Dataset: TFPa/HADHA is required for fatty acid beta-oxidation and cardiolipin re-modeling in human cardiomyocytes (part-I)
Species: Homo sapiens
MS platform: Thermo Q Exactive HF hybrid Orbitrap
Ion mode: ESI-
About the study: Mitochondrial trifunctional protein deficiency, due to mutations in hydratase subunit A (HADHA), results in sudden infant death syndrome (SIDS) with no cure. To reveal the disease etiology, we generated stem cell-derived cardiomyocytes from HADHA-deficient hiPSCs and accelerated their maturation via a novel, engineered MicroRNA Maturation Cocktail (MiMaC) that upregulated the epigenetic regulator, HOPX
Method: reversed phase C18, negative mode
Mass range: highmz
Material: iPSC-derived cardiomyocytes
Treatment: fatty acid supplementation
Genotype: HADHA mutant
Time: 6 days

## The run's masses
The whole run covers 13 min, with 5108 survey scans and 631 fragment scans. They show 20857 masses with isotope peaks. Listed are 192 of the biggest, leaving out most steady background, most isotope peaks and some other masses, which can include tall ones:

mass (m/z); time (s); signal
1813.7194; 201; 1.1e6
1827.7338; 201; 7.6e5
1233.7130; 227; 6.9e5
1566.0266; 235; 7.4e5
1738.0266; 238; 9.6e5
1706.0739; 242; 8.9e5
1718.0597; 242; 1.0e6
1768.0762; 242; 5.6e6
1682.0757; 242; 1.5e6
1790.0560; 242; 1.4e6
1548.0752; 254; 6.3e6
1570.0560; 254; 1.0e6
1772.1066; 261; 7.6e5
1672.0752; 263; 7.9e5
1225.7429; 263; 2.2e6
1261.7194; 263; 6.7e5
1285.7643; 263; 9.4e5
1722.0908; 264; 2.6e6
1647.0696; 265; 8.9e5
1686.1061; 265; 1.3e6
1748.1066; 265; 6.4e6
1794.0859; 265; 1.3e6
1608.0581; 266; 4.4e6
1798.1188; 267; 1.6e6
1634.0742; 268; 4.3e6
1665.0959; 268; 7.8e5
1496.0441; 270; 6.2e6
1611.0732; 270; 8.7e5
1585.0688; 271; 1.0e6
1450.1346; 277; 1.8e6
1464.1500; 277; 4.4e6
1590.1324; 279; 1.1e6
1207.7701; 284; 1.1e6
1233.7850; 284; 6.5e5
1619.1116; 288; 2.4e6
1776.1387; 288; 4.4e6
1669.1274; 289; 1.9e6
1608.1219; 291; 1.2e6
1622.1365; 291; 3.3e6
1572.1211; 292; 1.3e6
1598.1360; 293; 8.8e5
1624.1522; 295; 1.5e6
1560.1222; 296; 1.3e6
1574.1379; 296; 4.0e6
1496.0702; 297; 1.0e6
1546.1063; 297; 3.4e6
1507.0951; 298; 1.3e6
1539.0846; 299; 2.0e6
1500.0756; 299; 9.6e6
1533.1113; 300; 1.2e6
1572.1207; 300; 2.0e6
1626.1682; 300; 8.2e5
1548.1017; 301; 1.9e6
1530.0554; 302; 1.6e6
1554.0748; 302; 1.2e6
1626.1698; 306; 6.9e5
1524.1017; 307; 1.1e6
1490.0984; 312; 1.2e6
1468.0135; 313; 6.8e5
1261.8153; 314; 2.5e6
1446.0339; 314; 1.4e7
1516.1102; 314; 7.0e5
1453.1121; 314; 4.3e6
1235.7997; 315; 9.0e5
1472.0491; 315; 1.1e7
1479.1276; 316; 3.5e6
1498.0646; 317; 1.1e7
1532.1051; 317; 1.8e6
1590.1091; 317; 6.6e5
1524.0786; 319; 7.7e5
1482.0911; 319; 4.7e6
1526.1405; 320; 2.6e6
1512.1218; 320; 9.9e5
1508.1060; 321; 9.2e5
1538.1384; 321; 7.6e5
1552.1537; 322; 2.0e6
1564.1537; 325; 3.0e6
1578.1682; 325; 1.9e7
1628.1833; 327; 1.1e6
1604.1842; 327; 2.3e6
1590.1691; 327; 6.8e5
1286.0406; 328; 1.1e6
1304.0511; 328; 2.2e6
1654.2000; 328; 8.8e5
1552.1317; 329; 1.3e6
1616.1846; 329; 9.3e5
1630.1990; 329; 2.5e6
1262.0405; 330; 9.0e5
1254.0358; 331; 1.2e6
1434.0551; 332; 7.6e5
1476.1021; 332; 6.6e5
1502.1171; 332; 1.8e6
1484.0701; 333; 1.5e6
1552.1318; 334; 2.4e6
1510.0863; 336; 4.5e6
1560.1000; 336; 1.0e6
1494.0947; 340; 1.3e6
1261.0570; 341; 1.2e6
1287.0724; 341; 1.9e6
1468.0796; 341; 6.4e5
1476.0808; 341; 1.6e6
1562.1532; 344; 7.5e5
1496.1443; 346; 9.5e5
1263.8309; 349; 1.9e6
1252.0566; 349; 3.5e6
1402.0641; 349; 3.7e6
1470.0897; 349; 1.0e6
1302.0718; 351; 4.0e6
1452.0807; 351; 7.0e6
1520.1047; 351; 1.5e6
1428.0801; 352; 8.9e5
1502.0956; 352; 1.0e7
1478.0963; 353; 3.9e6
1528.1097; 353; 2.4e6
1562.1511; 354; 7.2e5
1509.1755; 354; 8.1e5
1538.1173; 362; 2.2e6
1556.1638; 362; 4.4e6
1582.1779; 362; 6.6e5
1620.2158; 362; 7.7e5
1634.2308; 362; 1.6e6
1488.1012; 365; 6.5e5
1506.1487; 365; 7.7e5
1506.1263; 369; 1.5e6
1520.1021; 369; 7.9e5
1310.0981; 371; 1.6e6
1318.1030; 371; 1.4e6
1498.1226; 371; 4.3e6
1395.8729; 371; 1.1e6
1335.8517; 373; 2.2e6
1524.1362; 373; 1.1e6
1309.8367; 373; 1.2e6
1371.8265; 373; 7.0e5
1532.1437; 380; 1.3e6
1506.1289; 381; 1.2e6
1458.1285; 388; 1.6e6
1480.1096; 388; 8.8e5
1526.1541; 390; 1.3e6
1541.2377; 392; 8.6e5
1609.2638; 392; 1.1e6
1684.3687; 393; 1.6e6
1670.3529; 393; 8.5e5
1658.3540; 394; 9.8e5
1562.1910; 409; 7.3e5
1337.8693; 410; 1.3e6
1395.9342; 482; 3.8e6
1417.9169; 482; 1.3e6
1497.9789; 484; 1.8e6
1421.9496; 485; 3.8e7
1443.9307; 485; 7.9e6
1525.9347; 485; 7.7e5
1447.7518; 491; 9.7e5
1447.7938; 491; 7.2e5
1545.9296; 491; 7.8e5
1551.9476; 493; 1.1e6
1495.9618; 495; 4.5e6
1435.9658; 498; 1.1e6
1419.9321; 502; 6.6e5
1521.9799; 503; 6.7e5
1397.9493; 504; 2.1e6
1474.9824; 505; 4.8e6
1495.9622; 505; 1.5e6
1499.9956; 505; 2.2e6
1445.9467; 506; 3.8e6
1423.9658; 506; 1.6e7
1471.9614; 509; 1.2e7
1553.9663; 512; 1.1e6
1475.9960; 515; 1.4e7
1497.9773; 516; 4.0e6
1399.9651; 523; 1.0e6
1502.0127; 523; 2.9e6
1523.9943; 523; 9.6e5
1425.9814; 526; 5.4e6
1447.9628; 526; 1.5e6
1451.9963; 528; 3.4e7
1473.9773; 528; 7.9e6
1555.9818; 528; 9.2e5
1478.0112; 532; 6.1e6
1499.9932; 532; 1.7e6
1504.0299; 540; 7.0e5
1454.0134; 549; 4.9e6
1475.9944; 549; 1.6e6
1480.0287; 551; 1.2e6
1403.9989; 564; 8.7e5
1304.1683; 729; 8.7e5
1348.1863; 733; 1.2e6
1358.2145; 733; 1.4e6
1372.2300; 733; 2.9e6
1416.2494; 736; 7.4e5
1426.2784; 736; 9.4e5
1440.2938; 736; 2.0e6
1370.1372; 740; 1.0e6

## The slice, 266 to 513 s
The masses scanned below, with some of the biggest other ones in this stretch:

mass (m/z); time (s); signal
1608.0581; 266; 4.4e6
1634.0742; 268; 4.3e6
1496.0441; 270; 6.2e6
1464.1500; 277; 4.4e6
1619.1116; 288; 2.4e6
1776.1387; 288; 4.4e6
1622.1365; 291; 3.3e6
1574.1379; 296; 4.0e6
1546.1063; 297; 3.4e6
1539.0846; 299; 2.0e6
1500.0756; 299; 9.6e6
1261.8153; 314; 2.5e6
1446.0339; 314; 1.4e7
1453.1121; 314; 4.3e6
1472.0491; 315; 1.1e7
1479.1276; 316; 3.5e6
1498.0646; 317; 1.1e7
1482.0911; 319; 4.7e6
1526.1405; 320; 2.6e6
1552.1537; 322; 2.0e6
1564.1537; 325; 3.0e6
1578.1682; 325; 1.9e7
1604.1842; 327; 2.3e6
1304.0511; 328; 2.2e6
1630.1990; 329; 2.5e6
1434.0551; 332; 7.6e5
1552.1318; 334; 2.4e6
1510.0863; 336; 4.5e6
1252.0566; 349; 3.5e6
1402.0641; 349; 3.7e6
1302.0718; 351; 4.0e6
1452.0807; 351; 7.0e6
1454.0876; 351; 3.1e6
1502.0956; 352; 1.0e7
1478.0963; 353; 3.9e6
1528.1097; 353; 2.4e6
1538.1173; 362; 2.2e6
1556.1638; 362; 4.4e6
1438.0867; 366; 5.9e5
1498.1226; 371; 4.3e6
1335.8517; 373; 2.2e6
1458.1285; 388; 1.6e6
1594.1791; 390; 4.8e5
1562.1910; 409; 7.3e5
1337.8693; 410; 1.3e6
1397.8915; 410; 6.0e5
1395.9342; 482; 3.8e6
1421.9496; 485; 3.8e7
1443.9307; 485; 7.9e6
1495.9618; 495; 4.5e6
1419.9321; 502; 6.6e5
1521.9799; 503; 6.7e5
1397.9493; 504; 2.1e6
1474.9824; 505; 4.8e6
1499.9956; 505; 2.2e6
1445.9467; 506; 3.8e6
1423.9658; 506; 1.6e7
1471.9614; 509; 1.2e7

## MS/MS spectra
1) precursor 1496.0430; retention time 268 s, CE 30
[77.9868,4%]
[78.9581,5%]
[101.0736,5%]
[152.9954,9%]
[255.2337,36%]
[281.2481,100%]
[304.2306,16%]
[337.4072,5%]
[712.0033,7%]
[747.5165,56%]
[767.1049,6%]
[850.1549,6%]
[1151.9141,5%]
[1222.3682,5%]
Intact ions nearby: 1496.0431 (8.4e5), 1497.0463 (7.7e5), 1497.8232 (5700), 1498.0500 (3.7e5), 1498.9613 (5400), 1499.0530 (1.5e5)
Ion formula C80H153O20P2-; adduct and structure open. Confidence 0.94. Class: Glycerophospholipids. Another ion of the same compound would help confirm this.
Assigned peaks:
- m/z 78.9581 O3P-
- m/z 152.9954 C3H6O5P-
- m/z 255.2337 C16H31O2-

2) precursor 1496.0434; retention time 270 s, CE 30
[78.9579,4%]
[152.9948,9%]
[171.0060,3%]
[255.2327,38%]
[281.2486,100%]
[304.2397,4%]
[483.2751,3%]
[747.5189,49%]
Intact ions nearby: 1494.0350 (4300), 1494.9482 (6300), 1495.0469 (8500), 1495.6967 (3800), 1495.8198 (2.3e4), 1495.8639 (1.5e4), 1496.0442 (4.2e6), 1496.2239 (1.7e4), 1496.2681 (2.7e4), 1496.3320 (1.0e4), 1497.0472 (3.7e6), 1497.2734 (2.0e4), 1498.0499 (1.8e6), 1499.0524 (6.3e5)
Ion formula C80H153O20P2-; adduct and structure open. Another ion of the same compound would help confirm this. Confidence 0.96.
Assigned peaks:
- m/z 255.2327 C16H31O2-

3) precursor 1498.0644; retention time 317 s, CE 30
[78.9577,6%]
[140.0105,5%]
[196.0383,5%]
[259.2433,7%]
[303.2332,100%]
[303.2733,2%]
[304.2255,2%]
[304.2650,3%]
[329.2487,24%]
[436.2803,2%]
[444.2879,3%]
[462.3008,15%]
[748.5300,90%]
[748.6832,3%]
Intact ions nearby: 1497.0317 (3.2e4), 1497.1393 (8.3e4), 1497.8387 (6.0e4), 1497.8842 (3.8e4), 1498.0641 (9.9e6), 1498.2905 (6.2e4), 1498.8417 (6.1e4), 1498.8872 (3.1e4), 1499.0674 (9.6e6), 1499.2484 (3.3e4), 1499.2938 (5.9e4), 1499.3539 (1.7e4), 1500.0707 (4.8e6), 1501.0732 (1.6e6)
Ion formula C86H151N2O14P2-; adduct and structure open. Confidence 0.95. Class: Glycerophospholipids. Another ion of the same compound would help confirm this.
Assigned peaks:
- m/z 196.0383 C5H11NO5P-
- m/z 259.2433 C19H31-
- m/z 303.2332 C20H31O2-

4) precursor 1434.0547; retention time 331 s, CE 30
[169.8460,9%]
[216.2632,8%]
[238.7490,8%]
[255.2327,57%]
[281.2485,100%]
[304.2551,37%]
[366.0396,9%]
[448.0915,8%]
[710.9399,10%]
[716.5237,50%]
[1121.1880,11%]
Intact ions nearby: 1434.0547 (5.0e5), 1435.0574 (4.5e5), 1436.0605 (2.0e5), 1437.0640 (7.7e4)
Ion formula C78H151N2O16P2-; adduct and structure open. Confidence 0.97. Class: Glycerophospholipids. Another ion of the same compound would help confirm this.
Assigned peaks:
- m/z 255.2327 C16H31O2-

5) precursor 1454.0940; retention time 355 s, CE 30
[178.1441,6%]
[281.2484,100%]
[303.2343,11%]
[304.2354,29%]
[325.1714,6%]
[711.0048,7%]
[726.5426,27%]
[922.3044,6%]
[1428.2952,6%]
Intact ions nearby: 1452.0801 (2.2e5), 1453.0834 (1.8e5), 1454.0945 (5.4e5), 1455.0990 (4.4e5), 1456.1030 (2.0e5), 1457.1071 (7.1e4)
Ion formula C82H155N2O14P2-; adduct and structure open. Confidence 0.94. Class: Glycerophospholipids. Another ion of the same compound would help confirm this.
Assigned peaks:
- m/z 178.1441 C8H20NO3-
- m/z 303.2343 C20H31O2-

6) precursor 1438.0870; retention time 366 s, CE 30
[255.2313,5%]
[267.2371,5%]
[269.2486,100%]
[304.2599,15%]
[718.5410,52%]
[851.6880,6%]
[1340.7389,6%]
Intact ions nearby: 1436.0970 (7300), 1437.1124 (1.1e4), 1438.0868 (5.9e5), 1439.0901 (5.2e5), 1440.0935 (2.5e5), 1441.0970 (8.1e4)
Ion formula C78H155N2O16P2-; adduct and structure open. Confidence 0.93. Class: Glycerophospholipids. Another ion of the same compound would help confirm this.
Assigned peaks:
- m/z 269.2486 C17H33O2-

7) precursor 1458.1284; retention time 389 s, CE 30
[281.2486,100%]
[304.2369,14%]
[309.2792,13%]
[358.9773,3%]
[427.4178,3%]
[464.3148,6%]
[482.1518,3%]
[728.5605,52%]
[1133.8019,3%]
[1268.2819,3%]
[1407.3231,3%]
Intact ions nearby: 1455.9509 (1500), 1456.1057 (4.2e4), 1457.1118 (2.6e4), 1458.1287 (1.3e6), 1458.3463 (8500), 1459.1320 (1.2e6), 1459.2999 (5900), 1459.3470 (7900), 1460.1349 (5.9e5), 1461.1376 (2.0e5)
Ion formula C82H159N2O14P2-; adduct and structure open. Confidence 0.90. Class: Glycerophospholipids. Another ion of the same compound would help confirm this.
Assigned peaks:
- m/z 309.2792 C20H37O2-

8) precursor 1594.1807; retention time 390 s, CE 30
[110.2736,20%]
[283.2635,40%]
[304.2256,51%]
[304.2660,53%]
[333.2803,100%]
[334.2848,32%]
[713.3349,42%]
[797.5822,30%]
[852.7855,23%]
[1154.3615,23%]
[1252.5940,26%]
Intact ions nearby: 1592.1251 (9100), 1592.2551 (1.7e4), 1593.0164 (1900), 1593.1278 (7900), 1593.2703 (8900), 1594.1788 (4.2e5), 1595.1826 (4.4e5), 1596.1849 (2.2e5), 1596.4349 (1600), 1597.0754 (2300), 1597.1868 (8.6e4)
A weak lead: PE 40:3, C45H84NO8P, [2M-H]-. Another ion of the same compound would help confirm this. Confidence 0.69.
Assigned peaks:
- m/z 283.2635 C18H35O2-
- m/z 304.2660 C20H34NO-
- m/z 333.2803 C22H37O2-

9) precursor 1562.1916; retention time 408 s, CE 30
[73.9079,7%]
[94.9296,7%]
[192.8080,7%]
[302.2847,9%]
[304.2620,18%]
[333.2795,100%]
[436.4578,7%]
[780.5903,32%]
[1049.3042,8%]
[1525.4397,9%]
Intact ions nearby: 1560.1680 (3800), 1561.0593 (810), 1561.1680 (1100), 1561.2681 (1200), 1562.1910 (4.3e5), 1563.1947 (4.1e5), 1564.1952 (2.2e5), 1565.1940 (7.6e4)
Ion formula probably C90H167N2O14P2-. Another ion of the same compound would help confirm this. Confidence 0.70.
Assigned peaks:
- m/z 302.2847 C21H36N-
- m/z 333.2795 C22H37O2-

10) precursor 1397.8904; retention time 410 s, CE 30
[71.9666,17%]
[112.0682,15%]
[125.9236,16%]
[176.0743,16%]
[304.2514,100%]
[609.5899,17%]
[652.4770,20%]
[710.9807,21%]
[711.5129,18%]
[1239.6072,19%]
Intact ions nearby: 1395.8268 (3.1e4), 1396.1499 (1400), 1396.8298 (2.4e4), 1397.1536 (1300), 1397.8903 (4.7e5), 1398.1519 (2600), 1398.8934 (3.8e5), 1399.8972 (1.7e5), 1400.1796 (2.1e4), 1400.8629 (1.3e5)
Ion formula probably C70H129N2O25-. Another ion of the same compound would help confirm this. Much of the strong signal is not assigned to this ion.

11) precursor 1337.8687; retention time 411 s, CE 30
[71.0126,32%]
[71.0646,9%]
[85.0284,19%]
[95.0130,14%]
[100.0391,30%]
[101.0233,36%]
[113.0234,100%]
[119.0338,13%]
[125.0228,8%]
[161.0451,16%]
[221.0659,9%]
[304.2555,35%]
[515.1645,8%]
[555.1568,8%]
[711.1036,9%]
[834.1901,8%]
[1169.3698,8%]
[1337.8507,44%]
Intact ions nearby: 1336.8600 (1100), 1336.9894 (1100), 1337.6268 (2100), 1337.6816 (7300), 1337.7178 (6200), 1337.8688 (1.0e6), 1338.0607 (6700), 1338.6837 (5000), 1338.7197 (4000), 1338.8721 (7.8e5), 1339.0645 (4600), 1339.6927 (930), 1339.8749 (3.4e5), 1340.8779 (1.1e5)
Ion formula probably C68H125N2O23-.

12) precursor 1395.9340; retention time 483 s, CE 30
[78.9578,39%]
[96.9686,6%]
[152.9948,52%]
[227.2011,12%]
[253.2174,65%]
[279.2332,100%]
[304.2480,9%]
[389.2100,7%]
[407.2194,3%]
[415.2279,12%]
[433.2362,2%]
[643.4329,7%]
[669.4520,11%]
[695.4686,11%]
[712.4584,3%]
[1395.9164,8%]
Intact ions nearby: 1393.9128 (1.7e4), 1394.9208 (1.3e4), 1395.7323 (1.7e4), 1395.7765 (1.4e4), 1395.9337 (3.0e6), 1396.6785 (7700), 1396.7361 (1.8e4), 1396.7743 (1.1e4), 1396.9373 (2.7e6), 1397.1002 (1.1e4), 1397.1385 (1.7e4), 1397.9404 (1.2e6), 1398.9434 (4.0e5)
Ion formula probably C77H137O17P2-. Confidence 0.53.
Assigned peaks:
- m/z 96.9686 H2O4P-
- m/z 152.9948 C3H6O5P-
- m/z 227.2011 C14H27O2-
- m/z 253.2174 C16H29O2-
- m/z 279.2332 C18H31O2-
- m/z 389.2100 C19H34O6P-
- m/z 415.2279 C28H31O3-

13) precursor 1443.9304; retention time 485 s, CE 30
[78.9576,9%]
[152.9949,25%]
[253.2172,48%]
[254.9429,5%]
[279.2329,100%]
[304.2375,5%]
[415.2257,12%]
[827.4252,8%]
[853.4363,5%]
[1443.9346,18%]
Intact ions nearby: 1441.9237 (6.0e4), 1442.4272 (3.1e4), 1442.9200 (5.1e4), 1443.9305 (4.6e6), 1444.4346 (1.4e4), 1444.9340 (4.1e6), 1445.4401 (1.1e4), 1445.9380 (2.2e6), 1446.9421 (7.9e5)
Ion formula probably C79H138NaO17P2-. Confidence 0.79. Class: Glycerophospholipids. Another ion of the same compound would help confirm this.
Assigned peaks:
- m/z 253.2172 C16H29O2-
- m/z 254.9429 C3H6NaO8P2-
- m/z 279.2329 C18H31O2-
- m/z 1443.9346 C79H138NaO17P2- (precursor)

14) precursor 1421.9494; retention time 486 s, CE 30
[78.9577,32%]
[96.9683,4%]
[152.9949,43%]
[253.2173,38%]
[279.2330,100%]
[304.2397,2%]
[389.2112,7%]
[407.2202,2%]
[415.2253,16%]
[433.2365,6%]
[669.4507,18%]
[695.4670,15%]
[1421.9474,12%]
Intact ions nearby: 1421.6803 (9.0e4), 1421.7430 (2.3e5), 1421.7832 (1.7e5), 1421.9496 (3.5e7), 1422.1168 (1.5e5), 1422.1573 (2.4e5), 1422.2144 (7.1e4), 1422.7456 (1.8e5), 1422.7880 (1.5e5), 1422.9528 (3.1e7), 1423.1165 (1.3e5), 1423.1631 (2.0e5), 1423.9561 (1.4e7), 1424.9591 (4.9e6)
Ion C79H139O17P2-, likely [M-H]- of C79H140O17P2; structure open. Confidence 0.73. Class: Glycerophospholipids.
Assigned peaks:
- m/z 152.9949 C3H6O5P-
- m/z 253.2173 C16H29O2-
- m/z 279.2330 C18H31O2-
- m/z 415.2253 C21H36O6P-
- m/z 1421.9474 C79H139O17P2- (precursor)

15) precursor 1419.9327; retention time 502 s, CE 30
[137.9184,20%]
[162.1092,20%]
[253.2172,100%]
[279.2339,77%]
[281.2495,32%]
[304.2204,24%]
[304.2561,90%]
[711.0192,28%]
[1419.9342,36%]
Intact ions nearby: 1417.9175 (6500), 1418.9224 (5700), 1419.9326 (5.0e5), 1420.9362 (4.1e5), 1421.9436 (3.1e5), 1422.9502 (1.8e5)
Ion formula probably C79H137O17P2-. A better scan would help confirm this. Confidence 0.73.
Assigned peaks:
- m/z 253.2172 C16H29O2-
- m/z 279.2339 C18H31O2-
- m/z 304.2204 C23H28-•
- m/z 1419.9342 C79H137O17P2- (precursor)

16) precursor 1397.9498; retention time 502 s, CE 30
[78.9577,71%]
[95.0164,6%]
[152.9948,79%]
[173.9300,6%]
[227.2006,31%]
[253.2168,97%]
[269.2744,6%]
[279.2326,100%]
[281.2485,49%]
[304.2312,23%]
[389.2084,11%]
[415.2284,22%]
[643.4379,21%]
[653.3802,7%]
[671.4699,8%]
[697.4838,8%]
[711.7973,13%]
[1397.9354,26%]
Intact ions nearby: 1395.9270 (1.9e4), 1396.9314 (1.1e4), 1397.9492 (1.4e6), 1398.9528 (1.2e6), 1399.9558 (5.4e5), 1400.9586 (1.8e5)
A weak lead: CL 68:5, C77H140O17P2, [M-H]-. Confidence 0.53.
Assigned peaks:
- m/z 152.9948 C3H6O5P-
- m/z 227.2006 C14H27O2-
- m/z 253.2168 C16H29O2-
- m/z 279.2326 C18H31O2-
- m/z 389.2084 C19H34O6P-
- m/z 415.2284 C28H31O3-
- m/z 1397.9354 C77H139O17P2- (precursor)

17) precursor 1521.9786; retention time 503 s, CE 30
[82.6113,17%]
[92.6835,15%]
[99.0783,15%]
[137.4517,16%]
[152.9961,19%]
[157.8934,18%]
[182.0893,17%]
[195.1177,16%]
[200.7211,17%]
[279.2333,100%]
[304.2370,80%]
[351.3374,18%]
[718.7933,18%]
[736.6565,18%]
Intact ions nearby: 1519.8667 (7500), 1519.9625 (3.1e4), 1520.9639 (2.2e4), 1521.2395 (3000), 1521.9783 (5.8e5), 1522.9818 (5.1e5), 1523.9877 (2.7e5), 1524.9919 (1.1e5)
Ion formula probably C85H144NaO17P2-. Another ion of the same compound would help confirm this. Confidence 0.73.
Assigned peaks:
- m/z 195.1177 C15H15-
- m/z 279.2333 C18H31O2-

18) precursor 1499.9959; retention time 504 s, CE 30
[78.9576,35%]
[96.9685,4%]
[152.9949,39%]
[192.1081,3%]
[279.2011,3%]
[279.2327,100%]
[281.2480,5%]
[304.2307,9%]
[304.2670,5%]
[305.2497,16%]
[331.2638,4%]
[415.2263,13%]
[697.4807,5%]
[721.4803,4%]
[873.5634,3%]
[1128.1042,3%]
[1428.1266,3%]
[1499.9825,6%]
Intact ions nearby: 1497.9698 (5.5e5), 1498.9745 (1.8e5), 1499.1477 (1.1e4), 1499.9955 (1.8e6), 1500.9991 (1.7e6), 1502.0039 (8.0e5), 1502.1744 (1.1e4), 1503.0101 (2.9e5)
A weak lead: CL 76:10, C85H146O17P2, [M-H]-. A better scan would help confirm this. Confidence 0.69.
Assigned peaks:
- m/z 152.9949 C3H6O5P-
- m/z 279.2327 C18H31O2-
- m/z 305.2497 C20H33O2-
- m/z 1499.9825 C85H145O17P2- (precursor)

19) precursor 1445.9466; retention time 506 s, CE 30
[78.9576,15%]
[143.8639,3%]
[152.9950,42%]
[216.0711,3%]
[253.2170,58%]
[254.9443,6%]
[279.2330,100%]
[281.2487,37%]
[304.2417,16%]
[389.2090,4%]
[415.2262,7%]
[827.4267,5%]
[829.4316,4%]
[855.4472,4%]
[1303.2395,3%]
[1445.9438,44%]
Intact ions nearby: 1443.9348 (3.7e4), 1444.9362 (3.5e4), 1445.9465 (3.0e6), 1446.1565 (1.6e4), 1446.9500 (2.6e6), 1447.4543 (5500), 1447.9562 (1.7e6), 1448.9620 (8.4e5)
Ion formula probably C79H140NaO17P2-. Confidence 0.81. Class: Glycerophospholipids. Another ion of the same compound would help confirm this.
Assigned peaks:
- m/z 253.2170 C16H29O2-
- m/z 254.9443 C3H6NaO8P2-
- m/z 279.2330 C18H31O2-
- m/z 304.2417 C20H32O2-•
- m/z 1445.9438 C79H140NaO17P2- (precursor)

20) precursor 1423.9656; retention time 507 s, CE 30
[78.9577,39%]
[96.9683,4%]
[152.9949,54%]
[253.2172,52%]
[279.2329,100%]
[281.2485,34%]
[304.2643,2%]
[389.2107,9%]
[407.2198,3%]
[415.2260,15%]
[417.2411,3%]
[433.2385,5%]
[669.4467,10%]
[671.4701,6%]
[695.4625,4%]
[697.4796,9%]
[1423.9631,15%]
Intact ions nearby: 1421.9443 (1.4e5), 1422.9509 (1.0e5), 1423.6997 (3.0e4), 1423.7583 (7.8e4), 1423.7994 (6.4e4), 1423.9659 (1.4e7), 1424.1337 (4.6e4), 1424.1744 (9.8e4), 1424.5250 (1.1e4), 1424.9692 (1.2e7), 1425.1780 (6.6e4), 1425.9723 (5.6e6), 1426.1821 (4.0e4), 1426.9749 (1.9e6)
Ion C79H141O17P2-, likely [M-H]- of C79H142O17P2; structure open. Confidence 0.82. Class: Glycerophospholipids.
Assigned peaks:
- m/z 152.9949 C3H6O5P-
- m/z 253.2172 C16H29O2-
- m/z 279.2329 C18H31O2-
- m/z 433.2385 C28H33O4-
- m/z 1423.9631 C79H141O17P2- (precursor)

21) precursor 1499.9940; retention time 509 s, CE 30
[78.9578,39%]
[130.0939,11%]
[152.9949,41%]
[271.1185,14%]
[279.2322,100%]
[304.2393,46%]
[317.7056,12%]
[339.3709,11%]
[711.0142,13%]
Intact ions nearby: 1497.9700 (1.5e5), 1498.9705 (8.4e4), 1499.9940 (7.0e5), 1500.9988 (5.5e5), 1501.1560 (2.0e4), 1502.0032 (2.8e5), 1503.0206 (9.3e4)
Ion formula probably C85H145O17P2-. A better scan would help confirm this. Confidence 0.73.
Assigned peaks:
- m/z 152.9949 C3H6O5P-
- m/z 271.1185 C13H19O6-
- m/z 279.2322 C18H31O2-
- m/z 304.2393 C20H32O2-•

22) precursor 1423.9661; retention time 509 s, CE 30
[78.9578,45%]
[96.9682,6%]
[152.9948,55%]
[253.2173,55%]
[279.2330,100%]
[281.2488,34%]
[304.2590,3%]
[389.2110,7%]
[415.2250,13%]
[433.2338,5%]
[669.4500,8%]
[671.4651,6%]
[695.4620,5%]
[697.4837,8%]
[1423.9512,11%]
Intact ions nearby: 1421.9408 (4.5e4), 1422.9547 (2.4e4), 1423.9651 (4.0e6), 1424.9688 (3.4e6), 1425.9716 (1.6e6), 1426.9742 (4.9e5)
Ion C79H141O17P2-, likely [M-H]- of C79H142O17P2; structure open. Confidence 0.82.
Assigned peaks:
- m/z 253.2173 C16H29O2-
- m/z 279.2330 C18H31O2-
- m/z 415.2250 C21H36O6P-
- m/z 1423.9512 C79H141O17P2- (precursor)

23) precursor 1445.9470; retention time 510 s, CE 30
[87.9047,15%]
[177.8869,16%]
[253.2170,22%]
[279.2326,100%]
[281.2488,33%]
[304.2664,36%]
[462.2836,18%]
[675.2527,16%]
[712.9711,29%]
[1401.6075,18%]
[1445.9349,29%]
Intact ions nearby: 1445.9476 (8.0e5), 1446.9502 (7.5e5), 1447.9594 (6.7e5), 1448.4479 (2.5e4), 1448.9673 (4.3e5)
Comes out with scan 20, and together they fit one molecule, C79H142O17P2, as [M-H]- there and [M+Na-2H]- here. So this ion is probably C79H140NaO17P2-.
Assigned peaks:
- m/z 253.2170 C16H29O2-
- m/z 279.2326 C18H31O2-
- m/z 1445.9349 C79H140NaO17P2- (precursor)

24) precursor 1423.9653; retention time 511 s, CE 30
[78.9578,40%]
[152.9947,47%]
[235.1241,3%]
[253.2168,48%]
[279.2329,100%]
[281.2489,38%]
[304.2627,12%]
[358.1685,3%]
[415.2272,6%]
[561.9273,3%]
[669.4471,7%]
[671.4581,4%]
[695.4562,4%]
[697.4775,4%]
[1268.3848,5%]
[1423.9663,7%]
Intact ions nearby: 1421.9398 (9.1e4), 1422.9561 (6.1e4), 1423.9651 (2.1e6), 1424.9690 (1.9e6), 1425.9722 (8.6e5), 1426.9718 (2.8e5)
Ion C79H141O17P2-, likely [M-H]- of C79H142O17P2; structure open. Confidence 0.82. Class: Glycerophospholipids.
Assigned peaks:
- m/z 253.2168 C16H29O2-
- m/z 279.2329 C18H31O2-
- m/z 1423.9663 C79H141O17P2- (precursor)

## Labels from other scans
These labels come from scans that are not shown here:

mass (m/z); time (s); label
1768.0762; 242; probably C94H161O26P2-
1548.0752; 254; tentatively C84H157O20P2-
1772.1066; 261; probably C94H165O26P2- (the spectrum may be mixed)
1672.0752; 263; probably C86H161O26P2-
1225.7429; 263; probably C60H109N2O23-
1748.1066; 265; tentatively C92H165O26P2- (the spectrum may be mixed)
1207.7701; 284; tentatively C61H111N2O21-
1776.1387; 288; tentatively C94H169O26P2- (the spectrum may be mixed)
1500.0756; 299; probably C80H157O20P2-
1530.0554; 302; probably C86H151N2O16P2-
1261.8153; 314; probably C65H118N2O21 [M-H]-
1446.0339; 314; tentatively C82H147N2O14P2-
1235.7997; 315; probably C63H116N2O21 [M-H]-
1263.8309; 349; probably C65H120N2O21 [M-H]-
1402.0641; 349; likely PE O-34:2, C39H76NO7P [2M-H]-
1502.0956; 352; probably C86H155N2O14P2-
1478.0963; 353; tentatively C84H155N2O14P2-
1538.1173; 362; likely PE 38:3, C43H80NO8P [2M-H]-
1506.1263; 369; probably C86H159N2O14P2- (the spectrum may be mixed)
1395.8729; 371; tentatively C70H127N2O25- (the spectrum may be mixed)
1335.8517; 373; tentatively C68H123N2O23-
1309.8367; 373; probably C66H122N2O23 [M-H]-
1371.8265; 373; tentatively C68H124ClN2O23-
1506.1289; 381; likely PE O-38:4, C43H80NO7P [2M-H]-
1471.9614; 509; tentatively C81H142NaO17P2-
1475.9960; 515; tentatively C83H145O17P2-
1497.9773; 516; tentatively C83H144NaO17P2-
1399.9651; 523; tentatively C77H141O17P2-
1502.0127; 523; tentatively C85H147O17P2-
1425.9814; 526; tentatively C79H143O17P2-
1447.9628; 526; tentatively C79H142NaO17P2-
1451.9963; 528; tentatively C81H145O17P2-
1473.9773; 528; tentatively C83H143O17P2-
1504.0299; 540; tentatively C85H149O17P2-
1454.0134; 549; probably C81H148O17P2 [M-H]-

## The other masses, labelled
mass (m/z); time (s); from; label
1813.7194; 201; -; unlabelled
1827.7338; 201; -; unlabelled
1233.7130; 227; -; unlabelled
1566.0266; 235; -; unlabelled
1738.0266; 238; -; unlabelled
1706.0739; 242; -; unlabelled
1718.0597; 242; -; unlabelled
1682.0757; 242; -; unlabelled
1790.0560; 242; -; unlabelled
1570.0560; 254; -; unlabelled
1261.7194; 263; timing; probably [M+Cl]- of the molecule that gives 1225.7429 (C60H110N2O23)
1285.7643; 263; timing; probably [M+CH3COO]- of the molecule that gives 1225.7429 (C60H110N2O23)
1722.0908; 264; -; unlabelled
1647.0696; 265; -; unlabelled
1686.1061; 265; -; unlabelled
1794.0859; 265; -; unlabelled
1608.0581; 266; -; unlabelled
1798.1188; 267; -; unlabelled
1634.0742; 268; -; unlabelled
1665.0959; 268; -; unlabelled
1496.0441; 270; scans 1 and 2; probably C80H153O20P2-
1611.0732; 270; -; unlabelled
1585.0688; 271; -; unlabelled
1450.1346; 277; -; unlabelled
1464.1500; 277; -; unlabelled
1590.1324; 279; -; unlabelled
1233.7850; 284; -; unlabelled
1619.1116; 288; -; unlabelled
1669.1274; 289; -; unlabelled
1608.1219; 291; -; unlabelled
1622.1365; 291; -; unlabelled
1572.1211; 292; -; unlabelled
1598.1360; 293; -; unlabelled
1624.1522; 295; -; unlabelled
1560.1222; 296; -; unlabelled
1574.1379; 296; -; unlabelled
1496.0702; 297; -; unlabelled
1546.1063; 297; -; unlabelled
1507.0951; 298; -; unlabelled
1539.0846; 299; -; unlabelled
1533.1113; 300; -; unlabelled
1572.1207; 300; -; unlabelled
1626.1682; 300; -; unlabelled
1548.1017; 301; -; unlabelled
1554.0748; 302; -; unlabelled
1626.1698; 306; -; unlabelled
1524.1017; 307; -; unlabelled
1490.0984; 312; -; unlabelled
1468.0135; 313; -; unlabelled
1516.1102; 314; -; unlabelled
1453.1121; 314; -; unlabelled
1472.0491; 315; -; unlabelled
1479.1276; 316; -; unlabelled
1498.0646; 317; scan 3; probably C86H151N2O14P2-
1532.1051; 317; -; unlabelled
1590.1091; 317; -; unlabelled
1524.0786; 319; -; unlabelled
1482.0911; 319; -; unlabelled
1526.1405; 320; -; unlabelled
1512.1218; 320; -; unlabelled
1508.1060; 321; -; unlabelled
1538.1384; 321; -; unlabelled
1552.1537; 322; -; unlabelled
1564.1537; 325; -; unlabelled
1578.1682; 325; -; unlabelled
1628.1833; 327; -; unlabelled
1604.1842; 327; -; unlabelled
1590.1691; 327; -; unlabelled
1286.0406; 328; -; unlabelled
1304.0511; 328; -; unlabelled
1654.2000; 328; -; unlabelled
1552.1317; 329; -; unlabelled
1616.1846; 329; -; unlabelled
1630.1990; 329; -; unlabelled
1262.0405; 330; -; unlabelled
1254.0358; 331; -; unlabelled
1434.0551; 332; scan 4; probably C78H151N2O16P2-
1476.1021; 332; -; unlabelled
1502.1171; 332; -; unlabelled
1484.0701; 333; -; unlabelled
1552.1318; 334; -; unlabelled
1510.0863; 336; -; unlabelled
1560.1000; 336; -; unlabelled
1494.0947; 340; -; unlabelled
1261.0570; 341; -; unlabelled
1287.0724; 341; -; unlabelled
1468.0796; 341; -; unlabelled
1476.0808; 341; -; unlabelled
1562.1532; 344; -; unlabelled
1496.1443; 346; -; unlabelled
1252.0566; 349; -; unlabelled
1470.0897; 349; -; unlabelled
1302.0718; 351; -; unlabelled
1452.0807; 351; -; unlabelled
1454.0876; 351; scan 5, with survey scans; probably an isotope peak of 1452.0807, and not the ion that its scan alone suggests
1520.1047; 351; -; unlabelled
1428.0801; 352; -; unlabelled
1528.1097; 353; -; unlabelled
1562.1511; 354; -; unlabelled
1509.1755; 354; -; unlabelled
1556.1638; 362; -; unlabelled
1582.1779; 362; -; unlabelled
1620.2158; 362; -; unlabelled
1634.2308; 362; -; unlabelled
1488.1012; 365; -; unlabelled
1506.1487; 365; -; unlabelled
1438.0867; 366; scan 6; probably C78H155N2O16P2-
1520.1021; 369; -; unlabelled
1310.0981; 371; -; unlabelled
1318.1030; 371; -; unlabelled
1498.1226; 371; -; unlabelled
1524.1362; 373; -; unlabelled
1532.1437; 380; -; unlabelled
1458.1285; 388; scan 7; probably C82H159N2O14P2-
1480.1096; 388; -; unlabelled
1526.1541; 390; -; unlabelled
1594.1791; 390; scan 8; tentatively PE 40:3, C45H84NO8P [2M-H]-
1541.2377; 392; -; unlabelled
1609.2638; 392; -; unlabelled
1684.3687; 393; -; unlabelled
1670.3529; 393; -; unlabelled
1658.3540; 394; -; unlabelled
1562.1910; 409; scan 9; tentatively C90H167N2O14P2-
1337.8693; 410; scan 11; tentatively C68H125N2O23-
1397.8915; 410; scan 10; tentatively C70H129N2O25- (the spectrum may be mixed)
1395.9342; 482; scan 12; tentatively C77H137O17P2-
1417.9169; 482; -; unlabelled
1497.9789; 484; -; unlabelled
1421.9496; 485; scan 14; probably C79H140O17P2 [M-H]-
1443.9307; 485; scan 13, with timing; probably [M+Na-2H]- of the molecule that gives 1421.9496 (C79H140O17P2)
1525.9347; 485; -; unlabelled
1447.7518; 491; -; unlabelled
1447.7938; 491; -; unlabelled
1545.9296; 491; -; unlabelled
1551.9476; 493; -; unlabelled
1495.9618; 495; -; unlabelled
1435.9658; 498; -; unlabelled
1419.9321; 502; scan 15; tentatively C79H137O17P2-
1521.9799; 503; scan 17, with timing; probably [M+Na-2H]- of the molecule that gives 1499.9956 (tentatively CL 76:10)
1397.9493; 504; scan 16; tentatively CL 68:5, C77H140O17P2 [M-H]-
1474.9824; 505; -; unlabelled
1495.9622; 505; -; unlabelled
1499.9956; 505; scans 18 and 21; tentatively CL 76:10, C85H146O17P2 [M-H]-
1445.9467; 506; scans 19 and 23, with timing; probably [M+Na-2H]- of the molecule that gives 1423.9658 (C79H142O17P2)
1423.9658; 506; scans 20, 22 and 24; probably C79H142O17P2 [M-H]-
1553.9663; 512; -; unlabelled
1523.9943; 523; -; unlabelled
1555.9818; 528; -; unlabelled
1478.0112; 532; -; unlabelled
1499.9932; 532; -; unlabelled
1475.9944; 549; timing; probably [M+Na-2H]- of the molecule that gives 1454.0134 (C81H148O17P2)
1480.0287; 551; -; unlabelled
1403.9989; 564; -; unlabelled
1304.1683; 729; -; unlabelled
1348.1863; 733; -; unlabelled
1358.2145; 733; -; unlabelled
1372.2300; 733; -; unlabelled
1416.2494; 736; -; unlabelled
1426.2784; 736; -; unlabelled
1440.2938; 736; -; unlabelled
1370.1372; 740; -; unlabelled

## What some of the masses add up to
- At 263 s, 3 masses probably come from one molecule, C60H110N2O23: 1225.7429 [M-H]-, 1285.7643 [M+CH3COO]- and 1261.7194 [M+Cl]-.
- At 485 s, 2 masses probably come from one molecule, C79H140O17P2: 1421.9496 [M-H]- and 1443.9307 [M+Na-2H]-.
- At 505 s, 2 masses probably come from one molecule, tentatively CL 76:10 (C85H146O17P2): 1499.9956 [M-H]- and 1521.9799 [M+Na-2H]-.
- At 506 s, 2 masses probably come from one molecule, C79H142O17P2: 1423.9658 [M-H]- and 1445.9467 [M+Na-2H]-.
- At 549 s, 2 masses probably come from one molecule, C81H148O17P2: 1454.0134 [M-H]- and 1475.9944 [M+Na-2H]-.